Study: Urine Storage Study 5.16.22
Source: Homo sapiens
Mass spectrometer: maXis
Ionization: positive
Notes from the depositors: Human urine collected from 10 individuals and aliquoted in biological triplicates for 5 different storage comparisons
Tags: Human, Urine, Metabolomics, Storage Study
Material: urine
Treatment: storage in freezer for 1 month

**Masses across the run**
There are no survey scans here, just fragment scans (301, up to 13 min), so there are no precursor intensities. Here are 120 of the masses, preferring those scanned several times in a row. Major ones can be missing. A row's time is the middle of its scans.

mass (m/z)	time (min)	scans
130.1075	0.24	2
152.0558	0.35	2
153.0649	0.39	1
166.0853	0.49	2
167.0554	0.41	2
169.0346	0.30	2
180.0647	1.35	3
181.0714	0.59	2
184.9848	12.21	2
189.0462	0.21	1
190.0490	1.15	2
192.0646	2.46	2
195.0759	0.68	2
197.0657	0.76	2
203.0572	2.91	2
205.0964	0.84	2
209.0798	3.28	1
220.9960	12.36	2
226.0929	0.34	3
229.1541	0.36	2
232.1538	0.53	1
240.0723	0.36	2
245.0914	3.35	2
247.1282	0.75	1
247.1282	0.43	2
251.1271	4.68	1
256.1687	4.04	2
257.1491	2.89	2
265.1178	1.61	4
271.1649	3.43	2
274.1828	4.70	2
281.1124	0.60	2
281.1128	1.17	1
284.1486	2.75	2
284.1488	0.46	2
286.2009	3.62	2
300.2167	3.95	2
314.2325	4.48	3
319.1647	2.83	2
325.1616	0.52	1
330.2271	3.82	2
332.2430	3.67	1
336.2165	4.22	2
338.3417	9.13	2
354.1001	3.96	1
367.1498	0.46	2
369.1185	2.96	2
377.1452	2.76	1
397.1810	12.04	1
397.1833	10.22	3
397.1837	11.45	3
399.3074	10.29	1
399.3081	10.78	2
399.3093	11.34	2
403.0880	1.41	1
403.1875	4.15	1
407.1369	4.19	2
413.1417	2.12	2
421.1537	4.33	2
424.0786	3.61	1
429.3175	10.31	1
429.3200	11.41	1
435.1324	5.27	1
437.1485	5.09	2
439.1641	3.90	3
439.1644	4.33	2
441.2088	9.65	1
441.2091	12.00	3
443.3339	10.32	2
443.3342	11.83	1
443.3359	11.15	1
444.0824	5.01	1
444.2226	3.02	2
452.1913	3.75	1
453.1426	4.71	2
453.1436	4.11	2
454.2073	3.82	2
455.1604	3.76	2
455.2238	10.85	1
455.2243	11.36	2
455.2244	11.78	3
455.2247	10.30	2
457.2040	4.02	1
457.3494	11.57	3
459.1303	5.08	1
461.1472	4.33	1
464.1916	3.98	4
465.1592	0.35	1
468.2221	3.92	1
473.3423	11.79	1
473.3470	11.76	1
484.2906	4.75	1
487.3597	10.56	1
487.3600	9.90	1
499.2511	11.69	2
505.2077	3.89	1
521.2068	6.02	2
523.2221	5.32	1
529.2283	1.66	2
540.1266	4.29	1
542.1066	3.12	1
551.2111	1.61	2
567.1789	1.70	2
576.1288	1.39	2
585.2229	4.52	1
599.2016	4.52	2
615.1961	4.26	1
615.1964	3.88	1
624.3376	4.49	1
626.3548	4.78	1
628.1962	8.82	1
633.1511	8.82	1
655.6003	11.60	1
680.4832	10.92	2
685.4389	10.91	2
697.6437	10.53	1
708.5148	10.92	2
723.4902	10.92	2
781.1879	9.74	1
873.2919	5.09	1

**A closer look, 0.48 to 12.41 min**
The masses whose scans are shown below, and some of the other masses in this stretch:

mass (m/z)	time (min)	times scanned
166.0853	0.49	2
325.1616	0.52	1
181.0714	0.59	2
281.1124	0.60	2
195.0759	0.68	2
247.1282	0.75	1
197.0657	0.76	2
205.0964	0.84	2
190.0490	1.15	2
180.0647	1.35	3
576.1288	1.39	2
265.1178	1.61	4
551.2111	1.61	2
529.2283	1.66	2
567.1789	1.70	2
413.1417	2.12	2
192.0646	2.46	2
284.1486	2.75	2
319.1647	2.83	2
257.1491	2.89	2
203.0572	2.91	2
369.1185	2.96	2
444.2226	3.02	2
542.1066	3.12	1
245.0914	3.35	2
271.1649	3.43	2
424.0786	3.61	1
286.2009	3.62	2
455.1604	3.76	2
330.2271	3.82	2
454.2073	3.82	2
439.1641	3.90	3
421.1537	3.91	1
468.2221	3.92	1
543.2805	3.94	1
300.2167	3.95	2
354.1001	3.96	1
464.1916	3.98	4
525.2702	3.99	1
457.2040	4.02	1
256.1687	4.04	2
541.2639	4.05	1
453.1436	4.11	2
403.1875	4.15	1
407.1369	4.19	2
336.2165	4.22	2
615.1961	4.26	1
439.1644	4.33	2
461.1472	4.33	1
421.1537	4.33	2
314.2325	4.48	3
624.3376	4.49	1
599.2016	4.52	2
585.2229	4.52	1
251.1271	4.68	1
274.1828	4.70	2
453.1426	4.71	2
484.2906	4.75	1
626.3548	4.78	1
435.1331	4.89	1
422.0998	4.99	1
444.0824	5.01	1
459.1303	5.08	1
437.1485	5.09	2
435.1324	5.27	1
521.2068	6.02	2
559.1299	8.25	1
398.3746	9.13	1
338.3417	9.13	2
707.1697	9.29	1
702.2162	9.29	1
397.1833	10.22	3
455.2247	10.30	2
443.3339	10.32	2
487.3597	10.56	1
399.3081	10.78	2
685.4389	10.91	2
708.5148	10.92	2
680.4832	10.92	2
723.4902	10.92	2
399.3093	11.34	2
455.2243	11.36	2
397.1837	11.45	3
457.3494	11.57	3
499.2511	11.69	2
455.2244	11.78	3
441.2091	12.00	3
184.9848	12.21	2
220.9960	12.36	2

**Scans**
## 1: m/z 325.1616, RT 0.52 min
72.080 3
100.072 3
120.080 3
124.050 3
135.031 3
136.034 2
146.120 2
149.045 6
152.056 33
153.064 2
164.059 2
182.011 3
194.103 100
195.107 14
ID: Tentatively Valacyclovir, CC(C)C(N)C(=O)OCCOCn1cnc2c(O)nc(N)nc21 or a related isomer (C13H20N6O4, [M+H]+).
Peak formulas, by exact mass:
- 194.103 C8H12N5O+
- 152.056 C5H6N5O+
- 149.045 C6H5N4O+
Chance of each structure for C13H20N6O4 [M+H]+:
- Valacyclovir, CC(C)C(N)C(=O)OCCOCn1cnc2c(O)nc(N)nc21: 0.45
- something else: 0.55

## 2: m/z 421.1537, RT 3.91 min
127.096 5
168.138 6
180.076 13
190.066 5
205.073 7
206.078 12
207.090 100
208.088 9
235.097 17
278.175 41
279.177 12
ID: [M+H]+ of C22H21ClN6O, probably Losartan Carboxaldehyde, CCCCc1nc(Cl)c(C=O)n1Cc1ccc(-c2ccccc2-c2nn[nH]n2)cc1. Likely class: Azoles.
Peak formulas, by exact mass:
- 208.088 C12H15ClN+
- 207.090 C14H11N2+
- 206.078 C6H13ClN5O+
- 205.073 C14H9N2+
- 127.096 C5H11N4+
Chance of each structure for C22H21ClN6O [M+H]+:
- Losartan Carboxaldehyde, CCCCc1nc(Cl)c(C=O)n1Cc1ccc(-c2ccccc2-c2nn[nH]n2)cc1: 0.80
- something else: 0.20

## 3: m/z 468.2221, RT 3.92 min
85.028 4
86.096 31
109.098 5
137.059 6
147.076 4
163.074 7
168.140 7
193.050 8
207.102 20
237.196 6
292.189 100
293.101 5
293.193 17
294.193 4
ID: C23H34NO9+; most likely C23H33NO9 as [M+H]+. No structure assigned.
Peak formulas, by exact mass:
- 293.101 C15H17O6+
- 292.189 C17H26NO3+
- 207.102 C12H15O3+
- 163.074 C10H11O2+
- 137.059 C8H9O2+
- 86.096 C5H12N+
- 85.028 C4H5O2+
Chance of each structure for C23H33NO9 [M+H]+:
- COc1cc(CCCCC(=O)N2CCCCC2)ccc1OC1OC(C(=O)O)C(O)C(O)C1O (in silico): 0.20
- something else: 0.80

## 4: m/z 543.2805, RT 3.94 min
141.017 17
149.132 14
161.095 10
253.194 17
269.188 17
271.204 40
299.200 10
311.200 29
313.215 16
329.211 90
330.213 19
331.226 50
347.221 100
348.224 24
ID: C27H43O11+; most likely C27H42O11 as [M+H]+. No structure assigned.
Peak formulas, by exact mass:
- 347.221 C21H31O4+
- 331.226 C21H31O3+
- 329.211 C21H29O3+
- 313.215 C21H29O2+
- 299.200 C20H27O2+
- 271.204 C19H27O+
- 269.188 C19H25O+
- 253.194 C19H25+
- 161.095 C11H13O+
- 149.132 C11H17+
- 141.017 C6H5O4+
Chance of each structure for C27H42O11 [M+H]+:
- Cortolone-3-glucuronide, CC12CC(OC3OC(C(=O)O)C(O)C(O)C3O)CCC1CCC1C2C(=O)CC2(C)C1CCC2(O)C(O)CO: 0.27
- CC12CCC(O)CC1CCC1C2C(O)CC2(C)C1CCC2(O)C(=O)COC1OC(C(=O)O)C(O)C(O)C1O: 0.10
- CC12CCC(OC3OC(C(=O)O)C(O)C(O)C3O)CC1CCC1C2C(=O)CC2(C)C1CCC2(O)C(O)CO: 0.09
- CC12CCC(O)CC1CCC1C2C(=O)CC2(C)C1CCC2(OC(=O)C(O)C(O)C(O)C(O)CO)C(=O)CO: 0.05
- something else: 0.49

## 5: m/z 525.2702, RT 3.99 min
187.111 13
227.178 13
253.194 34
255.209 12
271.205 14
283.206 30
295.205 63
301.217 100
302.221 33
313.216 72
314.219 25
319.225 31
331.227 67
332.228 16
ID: Elutes with scan 4, and together they fit one molecule, C27H42O11, as [M+H]+ there and [M+H-H2O]+ here. That would make the ion C27H41O10+.
Peak formulas, by exact mass:
- 331.227 C21H31O3+
- 319.225 C20H31O3+
- 313.216 C21H29O2+
- 295.205 C21H27O+
- 283.206 C20H27O+
- 271.205 C19H27O+
- 255.209 C19H27+
- 253.194 C19H25+
- 227.178 C17H23+
- 187.111 C13H15O+
Chance of each structure for C27H40O10 [M+H]+:
- CC12CC(=O)C3C(CCC4CC(O)CCC43C)C1CCC2C(=O)COC1OC(C(=O)O)C(O)C(O)C1O: 0.08
- CC12CC(=O)C3C(CCC4CC(OC5OC(C(=O)O)C(O)C(O)C5O)CCC43C)C1CCC2C(=O)CO: 0.07
- CC12CCC(=O)CC1CCC1C2CCC2(C)C1CCC2(O)C(=O)COC1OC(C(=O)O)C(O)C(O)C1O (in silico): 0.03
- something else: 0.82

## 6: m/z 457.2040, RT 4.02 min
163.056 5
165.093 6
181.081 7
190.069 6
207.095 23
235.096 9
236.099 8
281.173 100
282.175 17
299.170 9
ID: Best ion formula, uncertain: C20H34NaO10+.
Peak formulas, by exact mass:
- 299.170 C12H27O8+
- 235.096 C13H15O4+
- 181.081 C8H14NaO3+

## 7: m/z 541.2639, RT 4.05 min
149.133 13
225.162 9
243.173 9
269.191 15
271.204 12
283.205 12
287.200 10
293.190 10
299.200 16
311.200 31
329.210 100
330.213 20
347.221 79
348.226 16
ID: Tentatively CC12CCC(OC3OC(C(=O)O)C(O)C(O)C3O)CC1CCC1C2C(=O)CC2(C)C1CCC2(O)C(=O)CO or a related isomer (C27H40O11, [M+H]+). Likely class: Steroids and steroid derivatives.
Peak formulas, by exact mass:
- 347.221 C21H31O4+
- 329.210 C21H29O3+
- 311.200 C21H27O2+
- 299.200 C20H27O2+
- 287.200 C19H27O2+
- 283.205 C20H27O+
- 271.204 C19H27O+
- 243.173 C17H23O+
- 225.162 C17H21+
- 149.133 C11H17+
Chance of each structure for C27H40O11 [M+H]+:
- CC12CCC(OC3OC(C(=O)O)C(O)C(O)C3O)CC1CCC1C2C(=O)CC2(C)C1CCC2(O)C(=O)CO: 0.33
- CC12CCC(O)CC1CCC1C2C(=O)CC2(C)C1CCC2(O)C(=O)COC1OC(C(=O)O)C(O)C(O)C1O: 0.23
- something else: 0.44

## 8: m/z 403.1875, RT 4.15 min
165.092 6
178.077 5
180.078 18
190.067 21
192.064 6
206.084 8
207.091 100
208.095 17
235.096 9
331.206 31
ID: C22H23N6O2+; most likely C22H22N6O2 as [M+H]+. No structure assigned.
Peak formulas, by exact mass:
- 235.096 C14H11N4+
- 207.091 C14H11N2+
- 180.078 C13H10N+
Chance of each structure for C22H22N6O2 [M+H]+:
- CCCc1nc(C)c(C(=O)O)n1Cc1ccc(-c2ccccc2-c2nn[nH]n2)cc1: 0.16
- something else: 0.84

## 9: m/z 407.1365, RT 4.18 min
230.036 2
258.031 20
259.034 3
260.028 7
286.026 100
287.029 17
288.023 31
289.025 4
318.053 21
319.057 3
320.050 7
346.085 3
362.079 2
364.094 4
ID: Best structure, with high confidence: Amlodipine metabolite M9, CCOC(=O)c1c(COCCN)nc(C)c(C(=O)OC)c1-c1ccccc1Cl (C20H23ClN2O5, [M+H]+). Much of the strong signal is not assigned to this ion.

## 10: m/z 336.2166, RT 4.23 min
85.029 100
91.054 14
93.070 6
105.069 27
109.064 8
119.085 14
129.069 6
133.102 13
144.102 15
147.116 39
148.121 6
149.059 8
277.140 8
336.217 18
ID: A weak lead: CAR 12:4, C19H29NO4, [M+H]+.
Peak formulas, by exact mass:
- 336.217 C19H30NO4+ (precursor)
- 277.140 C16H21O4+
- 149.059 C9H9O2+
- 147.116 C11H15+
- 144.102 C7H14NO2+
- 133.102 C10H13+
- 129.069 C10H9+
- 119.085 C9H11+
- 109.064 C7H9O+
- 105.069 C8H9+
- 93.070 C7H9+
- 91.054 C7H7+
- 85.029 C4H5O2+

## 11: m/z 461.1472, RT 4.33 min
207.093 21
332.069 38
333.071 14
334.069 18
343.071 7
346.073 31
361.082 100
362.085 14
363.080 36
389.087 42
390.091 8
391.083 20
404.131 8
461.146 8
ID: Best ion formula, uncertain: C22H23ClN6NaO2+.
Peak formulas, by exact mass:
- 461.146 C22H23ClN6NaO2+ (precursor)
- 346.073 C20H13ClN3O+
- 334.069 C17H14ClN3NaO+
- 332.069 C18H11ClN5+
- 207.093 C13H16Cl+

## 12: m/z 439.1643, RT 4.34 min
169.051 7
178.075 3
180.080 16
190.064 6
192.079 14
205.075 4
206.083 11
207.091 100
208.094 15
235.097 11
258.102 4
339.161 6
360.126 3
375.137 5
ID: Tentatively CC(O)CCc1nc(Cl)c(CO)n1Cc1ccc(-c2ccccc2-c2nn[nH]n2)cc1 or a related isomer (C22H23ClN6O2, [M+H]+).
Peak formulas, by exact mass:
- 190.064 C14H8N+
- 180.080 C13H10N+
- 169.051 C8H10ClN2+
Chance of each structure for C22H23ClN6O2 [M+H]+:
- CC(O)CCc1nc(Cl)c(CO)n1Cc1ccc(-c2ccccc2-c2nn[nH]n2)cc1: 0.41
- CCCC(O)c1nc(Cl)c(CO)n1Cc1ccc(-c2ccccc2-c2nn[nH]n2)cc1: 0.06
- something else: 0.53

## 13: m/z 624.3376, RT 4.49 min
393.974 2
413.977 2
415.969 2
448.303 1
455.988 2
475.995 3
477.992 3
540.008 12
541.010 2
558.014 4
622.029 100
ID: Best ion formula, uncertain: C32H50NO11+. This scan alone may not settle the call. Much of the strong signal is not assigned to this ion.

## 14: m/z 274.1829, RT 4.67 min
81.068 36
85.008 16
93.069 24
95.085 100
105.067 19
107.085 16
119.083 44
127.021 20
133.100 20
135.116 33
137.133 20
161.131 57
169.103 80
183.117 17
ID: Best ion formula, uncertain: C14H28NO2S+.
Peak formulas, by exact mass:
- 169.103 C10H17S+
- 161.131 C12H17+
- 137.133 C10H17+
- 135.116 C10H15+
- 133.100 C10H13+
- 127.021 C6H7OS+
- 119.083 C9H11+
- 107.085 C8H11+
- 95.085 C7H11+
- 93.069 C7H9+
- 81.068 C6H9+

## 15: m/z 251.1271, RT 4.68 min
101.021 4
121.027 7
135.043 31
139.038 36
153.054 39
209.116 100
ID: C14H19O4+; most likely C14H18O4 as [M+H]+. No structure assigned.
Peak formulas, by exact mass:
- 209.116 C12H17O3+
- 153.054 C8H9O3+
- 139.038 C7H7O3+
- 135.043 C8H7O2+
- 121.027 C7H5O2+

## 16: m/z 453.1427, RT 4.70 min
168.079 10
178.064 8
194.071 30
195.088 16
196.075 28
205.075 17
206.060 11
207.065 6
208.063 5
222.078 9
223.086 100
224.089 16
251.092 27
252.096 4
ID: C22H22ClN6O3+; most likely C22H21ClN6O3 as [M+H]+. No structure assigned. Likely class: Benzene and substituted derivatives.
Peak formulas, by exact mass:
- 222.078 C11H13ClN3+
- 208.063 C10H11ClN3+
- 206.060 C14H8NO+
- 196.075 C13H10NO+
- 178.064 C13H8N+
- 168.079 C12H10N+
Chance of each structure for C22H21ClN6O3 [M+H]+:
- CCCCc1nc(Cl)c(C(=O)O)n1Cc1ccc(-c2ccccc2-c2nn[nH]n2)c(O)c1 (in silico): 0.09
- CCCCc1nc(Cl)c(C(=O)O)n1Cc1ccc(-c2ccc(O)cc2-c2nn[nH]n2)cc1: 0.08
- CCCCc1nc(Cl)c(C(=O)O)n1Cc1ccc(-c2cc(O)ccc2-c2nn[nH]n2)cc1 (in silico): 0.04
- something else: 0.79

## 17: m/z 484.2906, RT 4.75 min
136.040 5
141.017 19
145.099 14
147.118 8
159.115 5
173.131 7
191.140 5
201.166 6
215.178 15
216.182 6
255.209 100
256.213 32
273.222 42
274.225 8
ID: Likely Androsterone glucuronide, CC12CCC3C(CCC4CC(OC5OC(C(=O)O)C(O)C(O)C5O)CCC43C)C1CCC2=O or a close isomer (C25H38O8, [M+NH4]+). Likely class: Steroids and steroid derivatives.
Peak formulas, by exact mass:
- 255.209 C19H27+
- 215.178 C16H23+
- 173.131 C13H17+
- 159.115 C12H15+
- 145.099 C11H13+
- 141.017 C6H5O4+

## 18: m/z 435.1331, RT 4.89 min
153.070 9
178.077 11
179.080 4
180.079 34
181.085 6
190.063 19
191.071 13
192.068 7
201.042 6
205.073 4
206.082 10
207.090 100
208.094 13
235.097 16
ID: C22H20ClN6O2+; most likely C22H19ClN6O2 as [M+H]+. No structure assigned.
Peak formulas, by exact mass:
- 180.079 C13H10N+
- 153.070 C12H9+

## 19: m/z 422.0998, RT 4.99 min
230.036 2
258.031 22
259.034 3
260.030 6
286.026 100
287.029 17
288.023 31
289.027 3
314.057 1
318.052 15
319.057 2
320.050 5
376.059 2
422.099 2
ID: [M+H]+ of C20H20ClNO7, probably O-Des[2-aminoethyl]-O-carboxymethyl dehydroamlodipine, CCOC(=O)c1c(COCC(=O)O)nc(C)c(C(=O)OC)c1-c1ccccc1Cl. Likely class: Benzene and substituted derivatives.
Peak formulas, by exact mass:
- 422.099 C20H21ClNO7+ (precursor)
- 320.050 C12H15ClNO7+
- 318.052 C16H13ClNO4+
- 288.023 C11H11ClNO6+
- 286.026 C15H9ClNO3+
- 260.030 C10H11ClNO5+
- 258.031 C14H9ClNO2+
Chance of each structure for C20H20ClNO7 [M+H]+:
- O-Des[2-aminoethyl]-O-carboxymethyl dehydroamlodipine, CCOC(=O)c1c(COCC(=O)O)nc(C)c(C(=O)OC)c1-c1ccccc1Cl: 0.88
- something else: 0.12

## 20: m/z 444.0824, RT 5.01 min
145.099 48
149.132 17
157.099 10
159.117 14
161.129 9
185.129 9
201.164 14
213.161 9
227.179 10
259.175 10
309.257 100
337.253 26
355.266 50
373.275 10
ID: Appears at about the same time as scan 19, and together they fit one molecule, C20H20ClNO7, as [M+H]+ there and [M+Na]+ here. So this ion is probably C20H20ClNNaO7+.

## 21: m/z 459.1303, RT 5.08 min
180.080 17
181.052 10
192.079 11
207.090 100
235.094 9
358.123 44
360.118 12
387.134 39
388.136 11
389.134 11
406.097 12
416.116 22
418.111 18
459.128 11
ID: [M+Na]+ of C22H21ClN6O2, probably Losartan carboxylic acid, CCCCc1nc(Cl)c(C(=O)O)n1Cc1ccc(-c2ccccc2-c2nn[nH]n2)cc1. Likely class: Benzene and substituted derivatives.
Peak formulas, by exact mass:
- 459.128 C22H21ClN6NaO2+ (precursor)
- 358.123 C18H17N5NaO2+
- 181.052 C9H10ClN2+
- 180.080 C13H10N+
Chance of each structure for C22H21ClN6O2 [M+Na]+:
- Losartan carboxylic acid, CCCCc1nc(Cl)c(C(=O)O)n1Cc1ccc(-c2ccccc2-c2nn[nH]n2)cc1: 0.84
- CCCCc1nc(Cl)c(C(=O)O)n1C(c1ccccc1)c1ccccc1-c1nn[nH]n1: 0.05
- something else: 0.11

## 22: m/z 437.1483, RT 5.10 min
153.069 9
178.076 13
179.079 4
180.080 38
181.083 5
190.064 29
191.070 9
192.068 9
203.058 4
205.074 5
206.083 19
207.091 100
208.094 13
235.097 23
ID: Comes out with scan 21, and the two masses fit one molecule, C22H21ClN6O2, as [M+Na]+ there and [M+H]+ here. C22H21ClN6O2, seen as [M+H]+. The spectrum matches Losartan carboxylic acid, CCCCc1nc(Cl)c(C(=O)O)n1Cc1ccc(-c2ccccc2-c2nn[nH]n2)cc1 (MSI level 2). (Benzenoids / Benzene and substituted derivatives).
Peak formulas, by exact mass:
- 205.074 C14H9N2+
- 190.064 C14H8N+
- 180.080 C13H10N+
- 153.069 C12H9+

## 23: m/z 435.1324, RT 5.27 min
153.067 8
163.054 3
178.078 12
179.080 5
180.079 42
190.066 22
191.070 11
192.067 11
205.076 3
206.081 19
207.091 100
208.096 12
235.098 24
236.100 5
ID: C22H20ClN6O2+; most likely C22H19ClN6O2 as [M+H]+. No structure assigned.
Peak formulas, by exact mass:
- 180.079 C13H10N+

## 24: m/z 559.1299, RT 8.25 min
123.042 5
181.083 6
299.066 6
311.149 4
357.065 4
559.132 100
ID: C25H27N4O7S2+; most likely C25H26N4O7S2 as [M+H]+. No structure assigned. This scan alone may not settle the call.
Peak formulas, by exact mass:
- 559.132 C25H27N4O7S2+ (precursor)
- 123.042 C7H7O2+
Chance of each structure for C25H26N4O7S2 [M+H]+:
- COc1cccc(C=NNC(=O)C2CN(S(=O)(=O)c3ccccc3)CCN2S(=O)(=O)c2ccccc2)c1O: 0.34
- COc1cc(C=NNC(=O)C2CN(S(=O)(=O)c3ccccc3)CCN2S(=O)(=O)c2ccccc2)ccc1O: 0.05
- something else: 0.61

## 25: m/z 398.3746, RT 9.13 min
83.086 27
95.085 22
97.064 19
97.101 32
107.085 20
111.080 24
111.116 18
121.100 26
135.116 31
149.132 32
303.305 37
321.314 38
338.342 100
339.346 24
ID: Low-mass fragments fit 149.132 C11H17+, 135.116 C10H15+, 111.116 C8H15+, 107.085 C8H11+, 97.101 C7H13+, 95.085 C7H11+, 83.086 C6H11+.

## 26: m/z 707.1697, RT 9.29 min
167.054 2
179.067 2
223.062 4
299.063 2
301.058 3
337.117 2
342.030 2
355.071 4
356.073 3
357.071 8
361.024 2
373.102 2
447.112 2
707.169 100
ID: Likely siloxane background ion. This scan alone may not settle the call.

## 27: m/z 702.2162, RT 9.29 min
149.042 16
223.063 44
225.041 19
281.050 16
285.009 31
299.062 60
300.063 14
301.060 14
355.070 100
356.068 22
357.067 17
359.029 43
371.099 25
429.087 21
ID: Formula candidates: C37H36NO13+, score 0.14.

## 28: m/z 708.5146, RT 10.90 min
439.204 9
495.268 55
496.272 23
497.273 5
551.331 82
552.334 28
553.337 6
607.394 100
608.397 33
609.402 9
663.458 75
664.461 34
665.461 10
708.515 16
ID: Formula candidates: C37H75NO9P+, score 0.46.

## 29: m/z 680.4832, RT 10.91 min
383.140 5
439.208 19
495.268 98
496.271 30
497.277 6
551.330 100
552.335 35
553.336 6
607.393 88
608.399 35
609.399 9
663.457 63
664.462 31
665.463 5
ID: Best ion formula, uncertain: C42H67NO4P+.

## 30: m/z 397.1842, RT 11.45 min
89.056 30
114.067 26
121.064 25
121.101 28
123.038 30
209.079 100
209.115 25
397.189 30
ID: Best ion formula, uncertain: C20H29O8+. This scan alone may not settle the call.
Peak formulas, by exact mass:
- 209.115 C12H17O3+
- 209.079 C11H13O4+
- 121.101 C9H13+
- 121.064 C8H9O+
Chance of each structure for C20H28O8 [M+H]+:
- COC(=O)C=CC(=O)OC1OC2OC3(C)CCC4C(C)CCC(C1C)C24OO3: 0.29
- something else: 0.71

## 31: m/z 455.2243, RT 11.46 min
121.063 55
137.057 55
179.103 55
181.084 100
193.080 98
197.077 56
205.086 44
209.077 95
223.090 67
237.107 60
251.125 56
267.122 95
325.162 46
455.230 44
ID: Best ion formula, uncertain: C21H36NaO9+. This spectrum alone may not be enough to confirm it.
Peak formulas, by exact mass:
- 267.122 C14H19O5+
- 237.107 C11H18NaO4+
- 209.077 C9H14NaO4+
- 205.086 C12H13O3+
- 197.077 C8H14NaO4+
- 181.084 C10H13O3+
- 179.103 C9H16NaO2+
- 137.057 C6H10NaO2+
- 121.063 C8H9O+

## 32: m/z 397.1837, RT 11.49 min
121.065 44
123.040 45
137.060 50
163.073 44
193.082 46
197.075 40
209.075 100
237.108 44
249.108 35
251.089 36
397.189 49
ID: Best ion formula, uncertain: C20H29O8+. This scan alone may not settle the call. Much of the strong signal is not assigned to this ion.

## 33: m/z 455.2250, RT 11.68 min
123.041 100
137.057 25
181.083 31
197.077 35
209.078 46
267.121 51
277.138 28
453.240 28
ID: Formula candidates: C21H36NaO9+, score 0.28.

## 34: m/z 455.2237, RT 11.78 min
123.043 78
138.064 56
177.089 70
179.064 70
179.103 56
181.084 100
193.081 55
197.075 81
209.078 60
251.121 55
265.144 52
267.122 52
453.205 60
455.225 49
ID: Best ion formula, uncertain: C21H36NaO9+. This spectrum alone may not be enough to confirm it.
Peak formulas, by exact mass:
- 455.225 C21H36NaO9+ (precursor)
- 267.122 C14H19O5+
- 193.081 C9H14NaO3+
- 181.084 C10H13O3+
- 179.103 C9H16NaO2+
- 123.043 C7H7O2+

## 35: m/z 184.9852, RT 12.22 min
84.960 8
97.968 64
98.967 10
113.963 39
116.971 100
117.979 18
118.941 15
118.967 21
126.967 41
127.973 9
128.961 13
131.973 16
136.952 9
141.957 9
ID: Likely inorganic or metal-containing ion. This scan alone may not settle the call.

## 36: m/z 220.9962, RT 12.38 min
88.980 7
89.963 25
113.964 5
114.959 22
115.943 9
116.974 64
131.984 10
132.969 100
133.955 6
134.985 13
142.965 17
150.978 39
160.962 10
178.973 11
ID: Likely inorganic or metal-containing ion.

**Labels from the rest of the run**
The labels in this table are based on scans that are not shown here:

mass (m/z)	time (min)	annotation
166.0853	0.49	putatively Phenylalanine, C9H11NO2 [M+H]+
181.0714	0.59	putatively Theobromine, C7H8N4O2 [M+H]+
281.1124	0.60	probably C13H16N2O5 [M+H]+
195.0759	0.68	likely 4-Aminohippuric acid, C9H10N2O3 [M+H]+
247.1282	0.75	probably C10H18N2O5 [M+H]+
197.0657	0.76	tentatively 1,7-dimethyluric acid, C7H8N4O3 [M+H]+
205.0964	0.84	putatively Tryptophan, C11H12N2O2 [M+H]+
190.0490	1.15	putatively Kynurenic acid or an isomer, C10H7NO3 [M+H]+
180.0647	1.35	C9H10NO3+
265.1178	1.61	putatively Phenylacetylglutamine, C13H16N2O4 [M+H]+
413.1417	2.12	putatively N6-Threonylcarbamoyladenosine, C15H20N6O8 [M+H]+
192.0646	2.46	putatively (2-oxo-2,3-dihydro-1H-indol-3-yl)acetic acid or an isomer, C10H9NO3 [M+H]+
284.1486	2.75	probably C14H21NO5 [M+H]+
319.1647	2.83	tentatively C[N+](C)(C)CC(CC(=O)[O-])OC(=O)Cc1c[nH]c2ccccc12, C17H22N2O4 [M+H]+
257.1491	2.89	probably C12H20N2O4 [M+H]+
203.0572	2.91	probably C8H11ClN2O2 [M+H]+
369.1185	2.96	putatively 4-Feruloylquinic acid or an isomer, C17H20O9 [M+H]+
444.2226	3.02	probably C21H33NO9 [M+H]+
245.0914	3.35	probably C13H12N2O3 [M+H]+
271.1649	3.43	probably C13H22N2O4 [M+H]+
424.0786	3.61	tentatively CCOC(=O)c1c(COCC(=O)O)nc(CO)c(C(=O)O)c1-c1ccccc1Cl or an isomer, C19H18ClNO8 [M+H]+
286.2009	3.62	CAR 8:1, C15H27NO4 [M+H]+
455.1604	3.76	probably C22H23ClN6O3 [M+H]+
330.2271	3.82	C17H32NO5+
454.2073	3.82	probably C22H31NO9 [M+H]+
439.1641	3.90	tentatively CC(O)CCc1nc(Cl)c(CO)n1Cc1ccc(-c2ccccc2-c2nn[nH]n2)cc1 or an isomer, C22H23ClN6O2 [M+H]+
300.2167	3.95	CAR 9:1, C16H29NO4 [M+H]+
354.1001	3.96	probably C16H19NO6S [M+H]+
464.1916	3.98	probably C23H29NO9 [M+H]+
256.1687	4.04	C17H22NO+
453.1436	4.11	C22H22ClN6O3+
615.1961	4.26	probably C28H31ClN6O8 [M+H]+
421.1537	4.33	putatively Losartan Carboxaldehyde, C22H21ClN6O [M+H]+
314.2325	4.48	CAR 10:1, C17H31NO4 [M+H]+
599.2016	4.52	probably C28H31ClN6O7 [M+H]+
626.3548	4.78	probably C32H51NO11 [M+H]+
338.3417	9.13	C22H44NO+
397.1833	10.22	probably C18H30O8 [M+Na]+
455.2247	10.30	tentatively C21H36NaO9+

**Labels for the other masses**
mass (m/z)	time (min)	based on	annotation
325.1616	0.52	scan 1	tentatively Valacyclovir or an isomer, C13H20N6O4 [M+H]+
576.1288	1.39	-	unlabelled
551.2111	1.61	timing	probably [2M+Na]+ of the molecule that gives 265.1178 (putatively Phenylacetylglutamine)
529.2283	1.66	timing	probably [2M+H]+ of the molecule that gives 265.1178 (putatively Phenylacetylglutamine)
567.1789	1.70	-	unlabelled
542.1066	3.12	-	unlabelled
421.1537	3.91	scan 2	likely Losartan Carboxaldehyde, C22H21ClN6O [M+H]+
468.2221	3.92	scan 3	probably C23H33NO9 [M+H]+
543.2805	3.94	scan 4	probably C27H42O11 [M+H]+
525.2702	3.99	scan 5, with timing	probably [M+H-H2O]+ of the molecule that gives 543.2805 (C27H42O11)
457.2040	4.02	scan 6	tentatively C20H34NaO10+
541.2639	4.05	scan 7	tentatively CC12CCC(OC3OC(C(=O)O)C(O)C(O)C3O)CC1CCC1C2C(=O)CC2(C)C1CCC2(O)C(=O)CO or an isomer, C27H40O11 [M+H]+
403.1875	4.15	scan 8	probably C22H22N6O2 [M+H]+
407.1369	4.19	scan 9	likely Amlodipine metabolite M9, C20H23ClN2O5 [M+H]+ (the spectrum may be mixed)
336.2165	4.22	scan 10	tentatively CAR 12:4, C19H29NO4 [M+H]+
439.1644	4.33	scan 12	tentatively CC(O)CCc1nc(Cl)c(CO)n1Cc1ccc(-c2ccccc2-c2nn[nH]n2)cc1 or an isomer, C22H23ClN6O2 [M+H]+
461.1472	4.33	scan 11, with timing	probably [M+Na]+ of the molecule that gives 439.1644 (C22H23ClN6O2)
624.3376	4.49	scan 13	tentatively C32H50NO11+ (the spectrum may be mixed)
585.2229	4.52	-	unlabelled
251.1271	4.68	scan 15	probably C14H18O4 [M+H]+
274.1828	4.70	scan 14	tentatively C14H28NO2S+
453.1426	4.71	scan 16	probably C22H21ClN6O3 [M+H]+
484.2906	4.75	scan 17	likely Androsterone glucuronide or an isomer, C25H38O8 [M+NH4]+
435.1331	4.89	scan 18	probably C22H19ClN6O2 [M+H]+
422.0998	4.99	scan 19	likely O-Des[2-aminoethyl]-O-carboxymethyl dehydroamlodipine, C20H20ClNO7 [M+H]+
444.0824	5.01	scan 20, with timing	probably [M+Na]+ of the molecule that gives 422.0998 (C20H20ClNO7)
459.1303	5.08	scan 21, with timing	probably [M+Na]+ of the molecule that gives 437.1485 (putatively Losartan carboxylic acid)
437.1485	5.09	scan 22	putatively Losartan carboxylic acid, C22H21ClN6O2 [M+H]+
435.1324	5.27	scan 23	probably C22H19ClN6O2 [M+H]+
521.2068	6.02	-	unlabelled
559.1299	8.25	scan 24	probably C25H26N4O7S2 [M+H]+
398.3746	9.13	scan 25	unlabelled
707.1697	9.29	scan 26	probably a siloxane background ion
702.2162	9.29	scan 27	unlabelled
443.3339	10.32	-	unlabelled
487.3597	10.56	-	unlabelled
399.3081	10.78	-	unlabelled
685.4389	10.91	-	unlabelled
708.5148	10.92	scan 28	unlabelled
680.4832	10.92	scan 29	tentatively C42H67NO4P+
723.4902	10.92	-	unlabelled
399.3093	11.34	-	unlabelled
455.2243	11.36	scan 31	tentatively C21H36NaO9+
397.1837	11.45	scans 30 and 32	tentatively C20H29O8+
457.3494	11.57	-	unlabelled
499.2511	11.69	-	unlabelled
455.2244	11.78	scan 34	tentatively C21H36NaO9+
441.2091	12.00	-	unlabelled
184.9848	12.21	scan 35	probably an inorganic or metal-containing ion
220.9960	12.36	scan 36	probably an inorganic or metal-containing ion

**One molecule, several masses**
- At 1.61 min, 3 masses probably come from one molecule, putatively Phenylacetylglutamine (C13H16N2O4): 265.1178 [M+H]+, 529.2283 [2M+H]+ and 551.2111 [2M+Na]+.
- At 3.94 min, 2 masses probably come from one molecule, C27H42O11: 543.2805 [M+H]+ and 525.2702 [M+H-H2O]+.
- At 4.33 min, 2 masses probably come from one molecule, tentatively CC(O)CCc1nc(Cl)c(CO)n1Cc1ccc(-c2ccccc2-c2nn[nH]n2)cc1 or an isomer (C22H23ClN6O2): 439.1644 [M+H]+ and 461.1472 [M+Na]+.
- At 4.99 min, 2 masses probably come from one molecule, likely O-Des[2-aminoethyl]-O-carboxymethyl dehydroamlodipine (C20H20ClNO7): 422.0998 [M+H]+ and 444.0824 [M+Na]+.
- At 5.09 min, 2 masses probably come from one molecule, putatively Losartan carboxylic acid (C22H21ClN6O2): 437.1485 [M+H]+ and 459.1303 [M+Na]+.